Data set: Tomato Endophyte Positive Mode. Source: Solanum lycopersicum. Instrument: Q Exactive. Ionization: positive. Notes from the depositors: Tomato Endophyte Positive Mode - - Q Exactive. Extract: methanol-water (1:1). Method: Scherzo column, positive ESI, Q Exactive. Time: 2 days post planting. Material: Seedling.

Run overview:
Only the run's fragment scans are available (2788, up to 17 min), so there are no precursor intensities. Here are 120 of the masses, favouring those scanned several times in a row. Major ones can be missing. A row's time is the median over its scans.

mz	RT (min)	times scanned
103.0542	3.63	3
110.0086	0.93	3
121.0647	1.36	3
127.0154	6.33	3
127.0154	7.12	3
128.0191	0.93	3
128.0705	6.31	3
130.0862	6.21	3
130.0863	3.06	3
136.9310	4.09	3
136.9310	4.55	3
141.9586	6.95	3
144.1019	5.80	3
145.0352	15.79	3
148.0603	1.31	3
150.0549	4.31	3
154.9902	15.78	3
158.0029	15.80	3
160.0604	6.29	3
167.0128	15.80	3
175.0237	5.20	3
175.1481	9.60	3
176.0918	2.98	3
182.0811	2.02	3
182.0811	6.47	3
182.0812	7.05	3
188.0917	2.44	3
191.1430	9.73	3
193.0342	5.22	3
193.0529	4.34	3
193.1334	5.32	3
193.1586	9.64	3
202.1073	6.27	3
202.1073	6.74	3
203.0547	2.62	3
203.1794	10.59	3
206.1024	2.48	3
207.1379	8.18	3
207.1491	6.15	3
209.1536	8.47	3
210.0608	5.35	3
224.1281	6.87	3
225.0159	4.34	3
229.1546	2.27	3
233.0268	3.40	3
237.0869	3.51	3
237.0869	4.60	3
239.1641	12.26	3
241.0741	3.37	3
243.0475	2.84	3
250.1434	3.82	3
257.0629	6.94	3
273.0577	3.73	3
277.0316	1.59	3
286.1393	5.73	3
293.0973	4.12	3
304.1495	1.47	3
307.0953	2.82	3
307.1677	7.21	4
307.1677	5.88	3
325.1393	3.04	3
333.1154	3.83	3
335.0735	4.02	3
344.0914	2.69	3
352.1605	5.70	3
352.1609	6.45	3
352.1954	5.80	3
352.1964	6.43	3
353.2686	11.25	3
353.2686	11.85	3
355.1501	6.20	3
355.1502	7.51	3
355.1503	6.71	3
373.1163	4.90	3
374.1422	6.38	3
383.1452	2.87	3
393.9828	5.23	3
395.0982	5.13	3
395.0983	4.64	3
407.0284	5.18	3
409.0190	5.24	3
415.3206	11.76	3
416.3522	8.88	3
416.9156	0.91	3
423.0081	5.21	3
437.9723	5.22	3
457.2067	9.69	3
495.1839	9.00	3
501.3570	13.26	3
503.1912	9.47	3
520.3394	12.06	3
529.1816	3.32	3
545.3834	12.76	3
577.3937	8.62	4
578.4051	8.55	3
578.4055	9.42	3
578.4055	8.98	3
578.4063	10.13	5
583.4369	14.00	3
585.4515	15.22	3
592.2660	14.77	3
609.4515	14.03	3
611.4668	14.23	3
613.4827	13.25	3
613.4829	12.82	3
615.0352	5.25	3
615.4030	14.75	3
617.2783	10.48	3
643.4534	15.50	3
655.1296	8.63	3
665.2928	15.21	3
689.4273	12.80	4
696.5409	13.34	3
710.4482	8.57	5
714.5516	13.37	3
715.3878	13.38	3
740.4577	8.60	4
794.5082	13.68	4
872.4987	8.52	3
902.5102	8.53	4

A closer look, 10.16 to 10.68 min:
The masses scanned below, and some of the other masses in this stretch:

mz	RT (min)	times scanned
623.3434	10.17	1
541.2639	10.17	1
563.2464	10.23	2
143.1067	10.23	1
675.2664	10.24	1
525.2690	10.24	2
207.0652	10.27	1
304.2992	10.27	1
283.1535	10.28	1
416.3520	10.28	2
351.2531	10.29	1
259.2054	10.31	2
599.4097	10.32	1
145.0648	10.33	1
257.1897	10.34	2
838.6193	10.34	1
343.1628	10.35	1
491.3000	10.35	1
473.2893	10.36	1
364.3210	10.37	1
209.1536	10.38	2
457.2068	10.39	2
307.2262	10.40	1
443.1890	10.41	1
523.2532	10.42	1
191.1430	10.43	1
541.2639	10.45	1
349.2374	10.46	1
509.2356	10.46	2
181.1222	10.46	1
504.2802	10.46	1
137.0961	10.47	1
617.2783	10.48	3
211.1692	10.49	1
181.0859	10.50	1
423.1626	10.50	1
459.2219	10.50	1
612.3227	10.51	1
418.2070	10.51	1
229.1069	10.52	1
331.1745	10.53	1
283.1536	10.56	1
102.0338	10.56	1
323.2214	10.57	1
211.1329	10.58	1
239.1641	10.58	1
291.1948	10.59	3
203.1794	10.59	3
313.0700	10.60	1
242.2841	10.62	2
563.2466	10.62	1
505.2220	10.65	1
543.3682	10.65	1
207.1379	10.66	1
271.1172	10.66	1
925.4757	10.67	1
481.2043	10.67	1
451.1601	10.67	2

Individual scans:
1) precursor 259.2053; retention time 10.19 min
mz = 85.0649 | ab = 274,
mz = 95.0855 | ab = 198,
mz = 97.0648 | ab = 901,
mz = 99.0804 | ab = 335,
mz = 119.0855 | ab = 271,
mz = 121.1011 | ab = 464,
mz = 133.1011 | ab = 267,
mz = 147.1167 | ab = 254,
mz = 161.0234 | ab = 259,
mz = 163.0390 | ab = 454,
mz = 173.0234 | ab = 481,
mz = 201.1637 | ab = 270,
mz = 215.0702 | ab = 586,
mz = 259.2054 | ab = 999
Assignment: Ion formula C18H27O+; adduct and structure open. Estimated probability 1.00.
Peak formulas, by exact mass:
85.0649 C5H9O+
95.0855 C7H11+
97.0648 C6H9O+
99.0804 C6H11O+
119.0855 C9H11+
121.1011 C9H13+
133.1011 C10H13+
147.1167 C11H15+
201.1637 C15H21+ loss of C3H6O
259.2054 precursor

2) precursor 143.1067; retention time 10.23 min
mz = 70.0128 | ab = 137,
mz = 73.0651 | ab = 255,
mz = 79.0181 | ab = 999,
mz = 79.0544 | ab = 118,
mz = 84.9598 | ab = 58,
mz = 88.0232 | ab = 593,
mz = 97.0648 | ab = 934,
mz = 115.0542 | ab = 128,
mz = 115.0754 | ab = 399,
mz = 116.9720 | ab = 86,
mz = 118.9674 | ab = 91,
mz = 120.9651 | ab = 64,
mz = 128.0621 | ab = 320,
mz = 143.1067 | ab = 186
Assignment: Ion formula C8H15O2+; adduct and structure open. A better scan would help confirm this.

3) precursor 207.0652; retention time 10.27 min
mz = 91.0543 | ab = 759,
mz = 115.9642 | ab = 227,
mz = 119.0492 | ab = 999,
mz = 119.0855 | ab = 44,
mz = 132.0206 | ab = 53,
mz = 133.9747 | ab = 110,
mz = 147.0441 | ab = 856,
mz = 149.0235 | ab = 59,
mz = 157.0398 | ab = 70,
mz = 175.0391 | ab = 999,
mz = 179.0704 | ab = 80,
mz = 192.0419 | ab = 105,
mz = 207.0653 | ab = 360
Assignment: Neutral formula C11H12O5 ([M+H-H2O]+); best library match Sinapic acid, SMILES COc1cc(C=CC(=O)O)cc(OC)c1O. Compound class: Cinnamic acids and derivatives.
Peak formulas, by exact mass:
91.0543 C7H7+ benzyl/tropylium
119.0492 C8H7O+ loss of C3H4O3
147.0441 C9H7O2+ coumaroyl acylium
149.0235 C8H5O3+ loss of C3H6O
175.0391 C10H7O3+ loss of CH4O
179.0704 C10H11O3+ loss of CO
192.0419 C10H8O4+•
207.0653 precursor

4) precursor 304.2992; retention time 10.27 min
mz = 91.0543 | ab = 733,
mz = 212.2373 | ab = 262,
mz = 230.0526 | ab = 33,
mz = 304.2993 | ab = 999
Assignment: [M]+ of C21H38N: Benzododecinium, CCCCCCCCCCCC[N+](C)(C)Cc1ccccc1, or an isomer much like it. Estimated probability 0.95. Class: Benzene and substituted derivatives.
Peak formulas, by exact mass:
91.0543 C7H7+
212.2373 C14H30N+ loss of C7H8
304.2993 precursor

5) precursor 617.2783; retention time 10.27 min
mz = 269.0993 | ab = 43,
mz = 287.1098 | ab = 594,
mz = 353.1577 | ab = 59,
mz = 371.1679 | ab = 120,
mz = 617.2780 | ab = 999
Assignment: C27H46NaO14+; most likely C27H46O14 as [M+Na]+. No structure assigned. Estimated probability 0.98. Class: Saccharolipids.
Peak formulas, by exact mass:
269.0993 C11H18NaO6+
287.1098 C11H20NaO7+
353.1577 C16H26NaO7+
371.1679 C16H28NaO8+
617.2780 precursor

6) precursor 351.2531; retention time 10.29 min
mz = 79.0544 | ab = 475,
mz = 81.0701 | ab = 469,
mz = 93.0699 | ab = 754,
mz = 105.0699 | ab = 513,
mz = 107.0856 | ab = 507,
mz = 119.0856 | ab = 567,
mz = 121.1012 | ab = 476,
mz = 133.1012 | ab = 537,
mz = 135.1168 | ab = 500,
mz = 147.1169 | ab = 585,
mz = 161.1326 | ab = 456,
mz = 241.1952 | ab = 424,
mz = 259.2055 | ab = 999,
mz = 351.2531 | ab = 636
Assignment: Ion formula C21H35O4+; adduct and structure open. Estimated probability 1.00.
Peak formulas, by exact mass:
79.0544 C6H7+
81.0701 C6H9+
93.0699 C7H9+
105.0699 C8H9+
107.0856 C8H11+
119.0856 C9H11+
121.1012 C9H13+
133.1012 C10H13+
135.1168 C10H15+
147.1169 C11H15+
161.1326 C12H17+
241.1952 C18H25+
259.2055 C18H27O+ loss of C3H8O3
351.2531 precursor

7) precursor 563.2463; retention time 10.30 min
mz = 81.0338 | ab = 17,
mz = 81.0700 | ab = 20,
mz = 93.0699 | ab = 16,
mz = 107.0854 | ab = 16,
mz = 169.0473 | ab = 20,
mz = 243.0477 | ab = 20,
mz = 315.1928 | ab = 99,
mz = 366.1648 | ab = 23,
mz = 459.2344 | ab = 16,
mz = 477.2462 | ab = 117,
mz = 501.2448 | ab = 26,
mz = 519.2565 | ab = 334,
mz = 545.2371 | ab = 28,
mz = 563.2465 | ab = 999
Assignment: C27H40NaO11+; most likely C27H40O11 as [M+Na]+. No structure assigned. Estimated probability 0.98.
Peak formulas, by exact mass:
81.0338 C5H5O+
81.0700 C6H9+
93.0699 C7H9+
107.0854 C8H11+
169.0473 C6H10NaO4+
243.0477 C8H12NaO7+
315.1928 C18H28NaO3+
459.2344 C24H36NaO7+
477.2462 C24H38NaO8+ loss of C3H2O3
501.2448 C26H38NaO8+ loss of CH2O3
519.2565 C26H40NaO9+ loss of CO2
545.2371 C27H38NaO10+ loss of H2O
563.2465 precursor

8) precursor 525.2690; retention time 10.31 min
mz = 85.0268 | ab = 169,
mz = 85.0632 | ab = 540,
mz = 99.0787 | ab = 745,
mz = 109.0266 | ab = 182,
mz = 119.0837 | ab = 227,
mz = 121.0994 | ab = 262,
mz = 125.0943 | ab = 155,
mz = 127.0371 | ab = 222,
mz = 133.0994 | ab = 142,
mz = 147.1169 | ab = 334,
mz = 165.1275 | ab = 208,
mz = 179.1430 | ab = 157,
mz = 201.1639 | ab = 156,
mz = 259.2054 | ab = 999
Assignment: Mass differences fit C12H20O10 to 201.1639. Fragments with one fitting formula: 165.1275 C11H17O+, 147.1169 C11H15+.

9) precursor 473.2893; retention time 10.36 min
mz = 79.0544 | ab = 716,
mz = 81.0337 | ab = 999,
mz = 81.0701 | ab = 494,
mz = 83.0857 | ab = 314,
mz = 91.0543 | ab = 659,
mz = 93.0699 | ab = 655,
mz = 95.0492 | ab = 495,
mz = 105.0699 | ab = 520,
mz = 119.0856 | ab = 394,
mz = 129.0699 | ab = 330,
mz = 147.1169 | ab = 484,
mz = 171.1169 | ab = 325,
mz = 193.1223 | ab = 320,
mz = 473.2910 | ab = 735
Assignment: Ion formula C28H41O6+; adduct and structure open. Estimated probability 0.98.
Peak formulas, by exact mass:
79.0544 C6H7+
81.0337 C5H5O+
81.0701 C6H9+
83.0857 C6H11+
91.0543 C7H7+
93.0699 C7H9+
95.0492 C6H7O+
105.0699 C8H9+
119.0856 C9H11+
129.0699 C10H9+
147.1169 C11H15+
171.1169 C13H15+
193.1223 C12H17O2+
473.2910 precursor

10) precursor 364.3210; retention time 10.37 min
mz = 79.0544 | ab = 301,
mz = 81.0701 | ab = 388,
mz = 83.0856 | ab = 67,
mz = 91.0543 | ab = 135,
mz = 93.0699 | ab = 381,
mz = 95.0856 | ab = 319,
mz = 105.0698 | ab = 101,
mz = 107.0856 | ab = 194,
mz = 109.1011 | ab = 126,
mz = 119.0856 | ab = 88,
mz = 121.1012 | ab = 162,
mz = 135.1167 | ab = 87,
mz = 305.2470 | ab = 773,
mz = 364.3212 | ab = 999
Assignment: C23H42NO2+; most likely C23H42NO2 as [M]+. No structure assigned. Estimated probability 0.87. Class: Organonitrogen compounds.
Peak formulas, by exact mass:
79.0544 C6H7+
81.0701 C6H9+
83.0856 C6H11+
91.0543 C7H7+
93.0699 C7H9+
95.0856 C7H11+
105.0698 C8H9+
107.0856 C8H11+
109.1011 C8H13+
119.0856 C9H11+
121.1012 C9H13+
135.1167 C10H15+
305.2470 C20H33O2+ loss of C3H9N
364.3212 precursor

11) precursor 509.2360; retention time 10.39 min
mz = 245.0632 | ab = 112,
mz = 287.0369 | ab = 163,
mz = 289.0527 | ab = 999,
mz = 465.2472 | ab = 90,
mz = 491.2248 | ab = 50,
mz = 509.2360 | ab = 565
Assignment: C24H38NaO10+; most likely C24H38O10 as [M+Na]+. No structure assigned. Estimated probability 0.98.
Peak formulas, by exact mass:
245.0632 C8H14NaO7+
287.0369 C9H12NaO9+
289.0527 C9H14NaO9+
465.2472 C23H38NaO8+ loss of CO2
491.2248 C24H36NaO9+ loss of H2O
509.2360 precursor

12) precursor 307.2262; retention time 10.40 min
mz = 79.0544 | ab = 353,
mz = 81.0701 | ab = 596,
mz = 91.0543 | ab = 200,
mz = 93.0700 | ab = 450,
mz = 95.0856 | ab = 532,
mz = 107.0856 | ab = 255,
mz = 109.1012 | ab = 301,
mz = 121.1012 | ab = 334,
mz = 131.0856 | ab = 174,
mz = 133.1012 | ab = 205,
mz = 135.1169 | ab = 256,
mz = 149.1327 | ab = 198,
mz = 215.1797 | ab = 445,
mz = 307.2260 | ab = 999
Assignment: Ion formula C19H31O3+; adduct and structure open. Estimated probability 1.00.
Peak formulas, by exact mass:
79.0544 C6H7+
81.0701 C6H9+
91.0543 C7H7+
93.0700 C7H9+
95.0856 C7H11+
107.0856 C8H11+
109.1012 C8H13+
121.1012 C9H13+
131.0856 C10H11+
133.1012 C10H13+
135.1169 C10H15+
149.1327 C11H17+
215.1797 C16H23+ loss of C3H8O3
307.2260 precursor

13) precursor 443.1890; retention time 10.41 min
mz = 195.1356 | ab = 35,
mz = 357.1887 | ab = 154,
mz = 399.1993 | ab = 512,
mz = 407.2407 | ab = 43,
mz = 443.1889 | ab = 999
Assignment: C19H32NaO10+; most likely C19H32O10 as [M+Na]+. No structure assigned. Estimated probability 0.98.
Peak formulas, by exact mass:
195.1356 C10H20NaO2+
357.1887 C16H30NaO7+ loss of C3H2O3
399.1993 C18H32NaO8+ loss of CO2
443.1889 precursor

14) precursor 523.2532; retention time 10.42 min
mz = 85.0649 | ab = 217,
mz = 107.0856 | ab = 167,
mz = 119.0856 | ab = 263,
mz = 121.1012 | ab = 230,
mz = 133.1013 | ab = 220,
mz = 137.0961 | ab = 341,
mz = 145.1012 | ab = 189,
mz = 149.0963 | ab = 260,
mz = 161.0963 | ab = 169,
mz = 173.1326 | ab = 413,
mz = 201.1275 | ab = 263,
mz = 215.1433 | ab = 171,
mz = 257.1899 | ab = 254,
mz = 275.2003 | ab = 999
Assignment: Ion formula C27H39O10+; adduct and structure open. Estimated probability 0.91.
Peak formulas, by exact mass:
85.0649 C5H9O+
107.0856 C8H11+
119.0856 C9H11+
121.1012 C9H13+
133.1013 C10H13+
137.0961 C9H13O+
145.1012 C11H13+
149.0963 C10H13O+
161.0963 C11H13O+
173.1326 C13H17+
201.1275 C14H17O+
215.1433 C15H19O+
257.1899 C18H25O+
275.2003 C18H27O2+

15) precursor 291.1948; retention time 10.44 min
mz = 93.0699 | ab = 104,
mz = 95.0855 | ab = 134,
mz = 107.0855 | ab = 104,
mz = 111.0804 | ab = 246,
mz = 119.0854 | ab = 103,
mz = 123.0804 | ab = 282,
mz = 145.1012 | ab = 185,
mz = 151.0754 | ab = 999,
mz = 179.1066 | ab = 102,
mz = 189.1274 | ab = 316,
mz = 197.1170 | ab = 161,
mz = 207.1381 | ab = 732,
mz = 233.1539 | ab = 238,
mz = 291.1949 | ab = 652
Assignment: Ion formula C18H27O3+; adduct and structure open. Estimated probability 0.99.
Peak formulas, by exact mass:
93.0699 C7H9+
95.0855 C7H11+
107.0855 C8H11+
111.0804 C7H11O+
119.0854 C9H11+
123.0804 C8H11O+
145.1012 C11H13+
151.0754 C9H11O2+
179.1066 C11H15O2+
189.1274 C13H17O+
197.1170 C11H17O3+ loss of C7H10
207.1381 C13H19O2+ loss of C5H8O
233.1539 C15H21O2+ loss of C3H6O
291.1949 precursor

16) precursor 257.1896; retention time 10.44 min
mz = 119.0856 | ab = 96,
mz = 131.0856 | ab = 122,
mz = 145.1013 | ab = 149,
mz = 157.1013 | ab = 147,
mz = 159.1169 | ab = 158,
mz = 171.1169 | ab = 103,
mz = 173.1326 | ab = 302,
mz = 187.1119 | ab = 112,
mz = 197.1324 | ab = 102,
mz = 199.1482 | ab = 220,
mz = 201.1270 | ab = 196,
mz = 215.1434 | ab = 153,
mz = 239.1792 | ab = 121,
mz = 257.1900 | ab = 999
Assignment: Ion formula C18H25O+; adduct and structure open. Estimated probability 1.00.
Peak formulas, by exact mass:
119.0856 C9H11+
131.0856 C10H11+
145.1013 C11H13+
157.1013 C12H13+
159.1169 C12H15+ loss of C6H10O
171.1169 C13H15+ loss of C5H10O
173.1326 C13H17+ loss of C5H8O
187.1119 C13H15O+ loss of C5H10
197.1324 C15H17+ loss of C3H8O
199.1482 C15H19+ loss of C3H6O
201.1270 C14H17O+ loss of C4H8
215.1434 C15H19O+ loss of C3H6
239.1792 C18H23+ loss of H2O
257.1900 precursor

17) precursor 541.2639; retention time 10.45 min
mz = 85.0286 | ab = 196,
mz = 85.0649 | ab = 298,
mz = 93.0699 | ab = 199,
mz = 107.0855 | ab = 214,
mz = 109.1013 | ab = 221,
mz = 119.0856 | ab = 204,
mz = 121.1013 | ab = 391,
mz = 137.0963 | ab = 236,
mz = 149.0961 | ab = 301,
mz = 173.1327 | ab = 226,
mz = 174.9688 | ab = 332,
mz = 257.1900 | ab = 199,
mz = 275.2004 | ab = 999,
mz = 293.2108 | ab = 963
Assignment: Ion formula C27H41O11+; adduct and structure open. Estimated probability 0.91.
Peak formulas, by exact mass:
85.0286 C4H5O2+
85.0649 C5H9O+
93.0699 C7H9+
107.0855 C8H11+
109.1013 C8H13+
119.0856 C9H11+
121.1013 C9H13+
137.0963 C9H13O+
149.0961 C10H13O+
173.1327 C13H17+
257.1900 C18H25O+
275.2004 C18H27O2+
293.2108 C18H29O3+

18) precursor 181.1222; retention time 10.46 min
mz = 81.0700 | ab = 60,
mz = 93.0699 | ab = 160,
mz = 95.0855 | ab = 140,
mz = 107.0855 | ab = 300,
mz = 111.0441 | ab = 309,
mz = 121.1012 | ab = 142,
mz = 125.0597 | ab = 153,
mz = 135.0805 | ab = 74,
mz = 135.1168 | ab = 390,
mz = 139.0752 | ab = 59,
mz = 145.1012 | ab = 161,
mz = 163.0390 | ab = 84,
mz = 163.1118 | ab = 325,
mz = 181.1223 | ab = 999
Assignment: C11H17O2+; most likely C11H16O2 as [M+H]+. No structure assigned. Estimated probability 0.83.
Peak formulas, by exact mass:
81.0700 C6H9+
93.0699 C7H9+ loss of C4H8O2
95.0855 C7H11+ loss of C4H6O2
107.0855 C8H11+ loss of C3H6O2
111.0441 C6H7O2+ loss of C5H10
121.1012 C9H13+ loss of C2H4O2
125.0597 C7H9O2+ loss of C4H8
135.0805 C9H11O+ loss of C2H6O
135.1168 C10H15+ loss of CH2O2
139.0752 C8H11O2+ loss of C3H6
145.1012 C11H13+ loss of 2 H2O
163.1118 C11H15O+ loss of H2O
181.1223 precursor

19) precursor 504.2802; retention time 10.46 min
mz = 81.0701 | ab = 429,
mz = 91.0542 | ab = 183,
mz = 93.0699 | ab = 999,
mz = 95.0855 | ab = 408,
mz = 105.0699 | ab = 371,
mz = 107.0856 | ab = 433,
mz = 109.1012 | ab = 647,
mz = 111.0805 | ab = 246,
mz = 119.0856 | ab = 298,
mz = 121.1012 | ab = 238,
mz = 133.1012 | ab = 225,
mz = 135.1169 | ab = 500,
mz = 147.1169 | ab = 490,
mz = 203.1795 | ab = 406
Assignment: Appears at about the same time as scan 11, and together they fit one molecule, C24H38O10, as [M+Na]+ there and [M+NH4]+ here. That would make the ion C24H42NO10+.
Peak formulas, by exact mass:
81.0701 C6H9+
91.0542 C7H7+
93.0699 C7H9+
95.0855 C7H11+
105.0699 C8H9+
107.0856 C8H11+
109.1012 C8H13+
111.0805 C7H11O+
119.0856 C9H11+
121.1012 C9H13+
133.1012 C10H13+
135.1169 C10H15+
147.1169 C11H15+
203.1795 C15H23+

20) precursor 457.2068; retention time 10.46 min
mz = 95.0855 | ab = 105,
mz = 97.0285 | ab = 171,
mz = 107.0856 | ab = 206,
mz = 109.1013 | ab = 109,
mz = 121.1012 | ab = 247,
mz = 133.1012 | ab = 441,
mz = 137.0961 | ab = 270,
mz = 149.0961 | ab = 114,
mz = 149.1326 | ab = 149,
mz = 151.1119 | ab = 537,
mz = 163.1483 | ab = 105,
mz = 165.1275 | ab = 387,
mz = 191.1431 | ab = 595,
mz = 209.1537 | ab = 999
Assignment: C22H33O10+; most likely C22H32O10 as [M+H]+. No structure assigned. Estimated probability 0.90.
Structure candidates for C22H32O10 [M+H]+, most likely first:
CC1=CC(=O)CC(C)(C)C1C=CC(C)OC1OC(COC(=O)CC(=O)O)C(O)C(O)C1O (in silico): 14%
not listed: 86%
Peak formulas, by exact mass:
95.0855 C7H11+
97.0285 C5H5O2+
107.0856 C8H11+
109.1013 C8H13+
121.1012 C9H13+
133.1012 C10H13+
137.0961 C9H13O+
149.0961 C10H13O+
149.1326 C11H17+
151.1119 C10H15O+
163.1483 C12H19+
165.1275 C11H17O+
191.1431 C13H19O+
209.1537 C13H21O2+

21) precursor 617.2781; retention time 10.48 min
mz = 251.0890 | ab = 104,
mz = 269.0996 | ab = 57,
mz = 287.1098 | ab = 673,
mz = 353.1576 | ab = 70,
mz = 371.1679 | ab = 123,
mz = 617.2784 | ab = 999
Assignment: [M+Na]+ of C27H46O14; a weak lead is CC(C)CC(=O)OC1C(CO)OC(OC2(CO)OC(CO)C(O)C2O)C(OC(=O)CC(C)C)C1OC(=O)CC(C)C or something close to it. Estimated probability 0.50. Class: Saccharolipids.
Peak formulas, by exact mass:
251.0890 C11H16NaO5+
269.0996 C11H18NaO6+
287.1098 C11H20NaO7+
353.1576 C16H26NaO7+
371.1679 C16H28NaO8+
617.2784 precursor

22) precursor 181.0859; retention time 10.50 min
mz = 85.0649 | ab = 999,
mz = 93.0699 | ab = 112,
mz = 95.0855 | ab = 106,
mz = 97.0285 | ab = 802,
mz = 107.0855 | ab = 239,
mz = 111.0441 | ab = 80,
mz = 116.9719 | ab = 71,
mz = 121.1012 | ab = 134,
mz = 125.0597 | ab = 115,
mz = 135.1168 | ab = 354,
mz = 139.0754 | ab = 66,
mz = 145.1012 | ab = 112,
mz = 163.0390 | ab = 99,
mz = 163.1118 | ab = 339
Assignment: Ion formula C10H13O3+; adduct and structure open. Estimated probability 0.99.
Peak formulas, by exact mass:
85.0649 C5H9O+ loss of C5H4O2
93.0699 C7H9+ loss of C3H4O3
95.0855 C7H11+ loss of C3H2O3
97.0285 C5H5O2+ loss of C5H8O
107.0855 C8H11+ loss of C2H2O3
111.0441 C6H7O2+ loss of C4H6O
125.0597 C7H9O2+ loss of C3H4O
139.0754 C8H11O2+ loss of C2H2O

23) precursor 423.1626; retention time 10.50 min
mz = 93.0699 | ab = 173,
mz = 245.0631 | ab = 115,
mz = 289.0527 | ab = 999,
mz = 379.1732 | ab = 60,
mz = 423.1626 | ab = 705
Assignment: C19H28NaO9+; most likely C19H28O9 as [M+Na]+. No structure assigned. Estimated probability 0.97. Class: Prenol lipids.
Peak formulas, by exact mass:
93.0699 C7H9+
245.0631 C8H14NaO7+
289.0527 C9H14NaO9+
379.1732 C18H28NaO7+ loss of CO2
423.1626 precursor

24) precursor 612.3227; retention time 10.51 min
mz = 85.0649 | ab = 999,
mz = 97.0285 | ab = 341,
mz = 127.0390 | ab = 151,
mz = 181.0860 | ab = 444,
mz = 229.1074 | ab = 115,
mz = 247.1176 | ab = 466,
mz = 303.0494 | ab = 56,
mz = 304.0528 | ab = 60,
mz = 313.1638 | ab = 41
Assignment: Comes out with scan 21, and the two masses fit one molecule, C27H46O14, as [M+Na]+ there and [M+NH4]+ here. The ion is then C27H50NO14+.
Peak formulas, by exact mass:
85.0649 C5H9O+
97.0285 C5H5O2+
127.0390 C6H7O3+
181.0860 C10H13O3+
229.1074 C11H17O5+
247.1176 C11H19O6+
303.0494 C15H11O7+
313.1638 C16H25O6+

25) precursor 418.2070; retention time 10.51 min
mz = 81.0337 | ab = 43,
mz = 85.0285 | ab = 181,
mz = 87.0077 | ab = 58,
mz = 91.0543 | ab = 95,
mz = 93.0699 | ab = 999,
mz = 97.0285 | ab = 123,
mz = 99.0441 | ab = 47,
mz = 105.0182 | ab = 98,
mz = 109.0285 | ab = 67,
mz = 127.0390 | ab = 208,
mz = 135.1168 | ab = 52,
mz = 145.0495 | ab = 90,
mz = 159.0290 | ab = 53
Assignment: Comes out with scan 23, and the two masses fit one molecule, C19H28O9, as [M+Na]+ there and [M+NH4]+ here. That would make the ion C19H32NO9+.
Peak formulas, by exact mass:
81.0337 C5H5O+
85.0285 C4H5O2+
87.0077 C3H3O3+
91.0543 C7H7+
93.0699 C7H9+
97.0285 C5H5O2+
99.0441 C5H7O2+
105.0182 C3H5O4+
109.0285 C6H5O2+
127.0390 C6H7O3+
135.1168 C10H15+
145.0495 C6H9O4+
159.0290 C6H7O5+

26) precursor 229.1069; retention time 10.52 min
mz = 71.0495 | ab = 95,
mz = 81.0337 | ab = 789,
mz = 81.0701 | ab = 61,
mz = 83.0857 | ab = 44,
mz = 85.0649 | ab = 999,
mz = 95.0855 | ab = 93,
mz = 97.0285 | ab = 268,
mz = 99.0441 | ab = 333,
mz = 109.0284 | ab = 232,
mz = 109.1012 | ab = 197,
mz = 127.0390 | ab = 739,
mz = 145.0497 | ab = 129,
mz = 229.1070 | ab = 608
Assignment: Ion formula C11H17O5+; adduct and structure open. Estimated probability 1.00.
Peak formulas, by exact mass:
71.0495 C4H7O+
81.0337 C5H5O+
81.0701 C6H9+
83.0857 C6H11+
85.0649 C5H9O+
95.0855 C7H11+
97.0285 C5H5O2+
99.0441 C5H7O2+
109.0284 C6H5O2+
109.1012 C8H13+
127.0390 C6H7O3+
145.0497 C6H9O4+ loss of C5H8O
229.1070 precursor

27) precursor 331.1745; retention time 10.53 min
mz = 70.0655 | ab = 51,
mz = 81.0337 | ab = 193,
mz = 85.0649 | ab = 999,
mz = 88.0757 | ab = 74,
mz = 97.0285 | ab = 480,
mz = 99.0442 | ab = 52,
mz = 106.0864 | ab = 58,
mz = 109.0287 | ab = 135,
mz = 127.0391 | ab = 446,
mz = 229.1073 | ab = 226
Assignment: Ion formula C16H27O7+; adduct and structure open. Estimated probability 0.95.
Peak formulas, by exact mass:
81.0337 C5H5O+
85.0649 C5H9O+
97.0285 C5H5O2+
99.0442 C5H7O2+
109.0287 C6H5O2+
127.0391 C6H7O3+
229.1073 C11H17O5+

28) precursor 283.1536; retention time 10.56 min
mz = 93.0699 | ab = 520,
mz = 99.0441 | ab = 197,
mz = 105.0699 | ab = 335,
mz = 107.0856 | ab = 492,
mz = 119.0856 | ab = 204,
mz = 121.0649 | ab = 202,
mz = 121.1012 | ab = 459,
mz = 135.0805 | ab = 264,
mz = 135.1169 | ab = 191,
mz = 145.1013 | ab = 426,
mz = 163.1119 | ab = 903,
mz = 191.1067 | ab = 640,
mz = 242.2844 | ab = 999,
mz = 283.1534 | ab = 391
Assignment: C15H23O5+; most likely C15H22O5 as [M+H]+. No structure assigned. Estimated probability 0.74.
Peak formulas, by exact mass:
93.0699 C7H9+
99.0441 C5H7O2+
105.0699 C8H9+
107.0856 C8H11+
119.0856 C9H11+
121.0649 C8H9O+
121.1012 C9H13+
135.0805 C9H11O+
135.1169 C10H15+
145.1013 C11H13+
163.1119 C11H15O+
191.1067 C12H15O2+ loss of C3H8O3
283.1534 precursor

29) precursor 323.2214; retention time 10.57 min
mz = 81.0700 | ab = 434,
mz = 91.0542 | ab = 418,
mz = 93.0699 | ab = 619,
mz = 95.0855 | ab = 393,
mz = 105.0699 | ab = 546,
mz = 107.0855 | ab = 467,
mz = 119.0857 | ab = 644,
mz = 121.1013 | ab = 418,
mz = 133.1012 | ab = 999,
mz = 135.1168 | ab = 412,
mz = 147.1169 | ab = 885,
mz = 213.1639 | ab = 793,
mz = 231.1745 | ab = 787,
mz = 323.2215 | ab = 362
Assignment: Ion formula C19H31O4+; adduct and structure open. Estimated probability 1.00.
Peak formulas, by exact mass:
81.0700 C6H9+
91.0542 C7H7+
93.0699 C7H9+
95.0855 C7H11+
105.0699 C8H9+
107.0855 C8H11+
119.0857 C9H11+
121.1013 C9H13+
133.1012 C10H13+
135.1168 C10H15+
147.1169 C11H15+
213.1639 C16H21+
231.1745 C16H23O+ loss of C3H8O3
323.2215 precursor

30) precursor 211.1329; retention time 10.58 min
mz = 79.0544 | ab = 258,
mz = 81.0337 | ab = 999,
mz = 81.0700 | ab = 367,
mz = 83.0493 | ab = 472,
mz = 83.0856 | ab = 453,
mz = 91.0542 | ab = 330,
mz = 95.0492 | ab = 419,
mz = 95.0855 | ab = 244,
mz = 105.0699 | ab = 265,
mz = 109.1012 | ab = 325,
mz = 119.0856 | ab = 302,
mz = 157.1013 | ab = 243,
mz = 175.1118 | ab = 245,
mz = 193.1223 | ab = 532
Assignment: Ion formula C12H19O3+; adduct and structure open. Estimated probability 1.00.
Peak formulas, by exact mass:
79.0544 C6H7+
81.0337 C5H5O+
81.0700 C6H9+
83.0493 C5H7O+
83.0856 C6H11+
91.0542 C7H7+
95.0492 C6H7O+
95.0855 C7H11+
105.0699 C8H9+
109.1012 C8H13+
119.0856 C9H11+ loss of C3H8O3
157.1013 C12H13+ loss of 3 H2O
175.1118 C12H15O+ loss of 2 H2O
193.1223 C12H17O2+ loss of H2O

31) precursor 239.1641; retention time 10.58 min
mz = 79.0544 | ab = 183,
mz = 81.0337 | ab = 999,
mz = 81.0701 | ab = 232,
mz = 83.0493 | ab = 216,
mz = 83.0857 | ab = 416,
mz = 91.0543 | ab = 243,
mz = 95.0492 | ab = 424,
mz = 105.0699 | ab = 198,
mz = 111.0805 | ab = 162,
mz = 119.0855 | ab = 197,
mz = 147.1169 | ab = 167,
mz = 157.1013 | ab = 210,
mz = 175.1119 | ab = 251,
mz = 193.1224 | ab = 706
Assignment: C14H23O3+; most likely C14H22O3 as [M+H]+. No structure assigned. Estimated probability 0.99.
Structure candidates for C14H22O3 [M+H]+, most likely first:
CCOC(=O)CCCCCCCc1ccco1 (in silico): 13%
ethyl 7-(2-oxocyclopent-3-en-1-yl)heptanoate, CCOC(=O)CCCCCCC1CC=CC1=O: 3%
not listed: 84%
Peak formulas, by exact mass:
79.0544 C6H7+
81.0337 C5H5O+
81.0701 C6H9+
83.0493 C5H7O+
83.0857 C6H11+
91.0543 C7H7+
95.0492 C6H7O+
105.0699 C8H9+
111.0805 C7H11O+
119.0855 C9H11+
147.1169 C11H15+ loss of C3H8O3
157.1013 C12H13+
175.1119 C12H15O+
193.1224 C12H17O2+ loss of C2H6O

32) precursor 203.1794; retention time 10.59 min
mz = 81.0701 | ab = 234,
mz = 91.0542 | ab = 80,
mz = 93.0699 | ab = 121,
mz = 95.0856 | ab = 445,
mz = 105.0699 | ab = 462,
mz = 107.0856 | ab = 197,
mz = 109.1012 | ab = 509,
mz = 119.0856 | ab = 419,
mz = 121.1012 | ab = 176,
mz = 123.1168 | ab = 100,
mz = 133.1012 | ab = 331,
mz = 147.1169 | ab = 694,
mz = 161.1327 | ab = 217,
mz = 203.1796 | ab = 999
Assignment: Ion formula C15H23+; adduct and structure open. Estimated probability 1.00.
Peak formulas, by exact mass:
81.0701 C6H9+
91.0542 C7H7+
93.0699 C7H9+
95.0856 C7H11+
105.0699 C8H9+ loss of C7H14
107.0856 C8H11+ loss of C7H12
109.1012 C8H13+ loss of C7H10
119.0856 C9H11+ loss of C6H12
121.1012 C9H13+ loss of C6H10
123.1168 C9H15+ loss of C6H8
133.1012 C10H13+ loss of C5H10
147.1169 C11H15+ loss of C4H8
161.1327 C12H17+ loss of C3H6
203.1796 precursor

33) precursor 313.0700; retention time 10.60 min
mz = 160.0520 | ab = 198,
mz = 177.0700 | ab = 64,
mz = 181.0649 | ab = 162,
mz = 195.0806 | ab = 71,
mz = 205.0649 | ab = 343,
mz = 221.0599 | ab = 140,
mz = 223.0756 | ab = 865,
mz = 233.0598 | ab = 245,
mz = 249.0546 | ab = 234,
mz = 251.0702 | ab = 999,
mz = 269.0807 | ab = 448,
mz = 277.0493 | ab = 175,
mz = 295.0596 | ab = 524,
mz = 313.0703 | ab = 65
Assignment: C17H13O6+; most likely C17H12O6 as [M+H]+. No structure assigned. Estimated probability 1.00. Class: Naphthalenes.
Peak formulas, by exact mass:
160.0520 C10H8O2+•
177.0700 C14H9+
181.0649 C13H9O+
195.0806 C14H11O+
205.0649 C15H9O+
221.0599 C15H9O2+ loss of C2H4O4
223.0756 C15H11O2+ loss of C2H2O4
233.0598 C16H9O2+ loss of CH4O4
249.0546 C16H9O3+ loss of CH2O2 + H2O
251.0702 C16H11O3+ loss of CH2O3
269.0807 C16H13O4+ loss of CO2
277.0493 C17H9O4+ loss of 2 H2O
295.0596 C17H11O5+ loss of H2O
313.0703 precursor

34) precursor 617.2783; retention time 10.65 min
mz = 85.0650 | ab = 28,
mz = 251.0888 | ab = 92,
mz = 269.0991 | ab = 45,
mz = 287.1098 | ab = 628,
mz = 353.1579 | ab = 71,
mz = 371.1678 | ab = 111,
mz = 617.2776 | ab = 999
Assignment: C27H46NaO14+; most likely C27H46O14 as [M+Na]+. No structure assigned. Estimated probability 0.96. Class: Saccharolipids.
Peak formulas, by exact mass:
85.0650 C5H9O+
251.0888 C11H16NaO5+
269.0991 C11H18NaO6+
287.1098 C11H20NaO7+
353.1579 C16H26NaO7+
371.1678 C16H28NaO8+
617.2776 precursor

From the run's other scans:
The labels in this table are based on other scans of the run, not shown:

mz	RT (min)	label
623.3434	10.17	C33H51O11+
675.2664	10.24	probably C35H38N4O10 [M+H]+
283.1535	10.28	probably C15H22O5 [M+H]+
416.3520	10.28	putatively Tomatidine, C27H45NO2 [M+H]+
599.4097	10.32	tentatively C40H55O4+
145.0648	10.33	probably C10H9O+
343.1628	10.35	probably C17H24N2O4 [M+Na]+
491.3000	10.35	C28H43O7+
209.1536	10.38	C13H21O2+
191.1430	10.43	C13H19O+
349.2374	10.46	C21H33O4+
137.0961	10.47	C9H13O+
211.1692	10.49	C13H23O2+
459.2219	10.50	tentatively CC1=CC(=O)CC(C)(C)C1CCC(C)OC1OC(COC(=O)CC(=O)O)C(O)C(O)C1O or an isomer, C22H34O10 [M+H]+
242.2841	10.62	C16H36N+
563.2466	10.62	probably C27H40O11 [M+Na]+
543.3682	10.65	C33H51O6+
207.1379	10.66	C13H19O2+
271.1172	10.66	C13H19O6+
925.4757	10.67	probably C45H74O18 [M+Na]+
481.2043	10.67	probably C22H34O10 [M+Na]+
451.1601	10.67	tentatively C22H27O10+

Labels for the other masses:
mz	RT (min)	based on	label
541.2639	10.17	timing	probably [M+H]+ of the molecule that gives 563.2464 (C27H40O11)
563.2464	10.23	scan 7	probably C27H40O11 [M+Na]+
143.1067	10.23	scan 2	probably C8H15O2+
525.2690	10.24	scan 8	unknown
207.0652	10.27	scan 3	putatively Sinapic acid, C11H12O5 [M+H-H2O]+
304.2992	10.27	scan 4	Benzododecinium or an isomer, C21H38N [M]+, usually a lab contaminant
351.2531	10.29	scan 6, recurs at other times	C21H35O4+ (perhaps background, or a peak's tail)
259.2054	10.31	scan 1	C18H27O+
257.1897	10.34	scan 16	C18H25O+
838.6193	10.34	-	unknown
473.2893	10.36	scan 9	C28H41O6+
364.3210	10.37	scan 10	probably C23H42NO2 [M]+
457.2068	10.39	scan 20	probably C22H32O10 [M+H]+
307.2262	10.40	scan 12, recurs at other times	C19H31O3+ (perhaps background, or a peak's tail)
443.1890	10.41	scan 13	probably C19H32O10 [M+Na]+
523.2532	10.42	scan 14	C27H39O10+
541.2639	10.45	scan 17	C27H41O11+
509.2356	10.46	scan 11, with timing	probably [M+Na]+ of the molecule that gives 504.2802 (C24H38O10)
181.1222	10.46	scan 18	probably C11H16O2 [M+H]+
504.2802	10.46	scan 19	probably C24H38O10 [M+NH4]+
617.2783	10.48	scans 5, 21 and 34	tentatively CC(C)CC(=O)OC1C(CO)OC(OC2(CO)OC(CO)C(O)C2O)C(OC(=O)CC(C)C)C1OC(=O)CC(C)C or an isomer, C27H46O14 [M+Na]+
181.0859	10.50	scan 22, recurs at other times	C10H13O3+ (perhaps background, or a peak's tail)
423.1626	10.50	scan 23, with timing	probably [M+Na]+ of the molecule that gives 418.2070 (C19H28O9)
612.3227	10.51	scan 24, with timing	probably [M+NH4]+ of the molecule that gives 617.2783 (C27H46O14)
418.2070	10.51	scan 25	probably C19H28O9 [M+NH4]+
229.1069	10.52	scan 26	C11H17O5+
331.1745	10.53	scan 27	C16H27O7+
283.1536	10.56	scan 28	probably C15H22O5 [M+H]+
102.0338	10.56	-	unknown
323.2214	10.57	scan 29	C19H31O4+
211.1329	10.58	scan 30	C12H19O3+
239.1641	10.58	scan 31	probably C14H22O3 [M+H]+
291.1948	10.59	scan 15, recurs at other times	C18H27O3+ (perhaps background, or a peak's tail)
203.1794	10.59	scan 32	C15H23+
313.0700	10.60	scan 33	probably C17H12O6 [M+H]+
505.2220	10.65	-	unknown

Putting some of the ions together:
- At 10.23 min, 2 masses probably come from one molecule, C27H40O11: 563.2464 [M+Na]+ and 541.2639 [M+H]+.
- At 10.46 min, 2 masses probably come from one molecule, C24H38O10: 504.2802 [M+NH4]+ and 509.2356 [M+Na]+.
- At 10.48 min, 2 masses probably come from one molecule, tentatively CC(C)CC(=O)OC1C(CO)OC(OC2(CO)OC(CO)C(O)C2O)C(OC(=O)CC(C)C)C1OC(=O)CC(C)C or an isomer (C27H46O14): 617.2783 [M+Na]+ and 612.3227 [M+NH4]+.
- At 10.51 min, 2 masses probably come from one molecule, C19H28O9: 418.2070 [M+NH4]+ and 423.1626 [M+Na]+.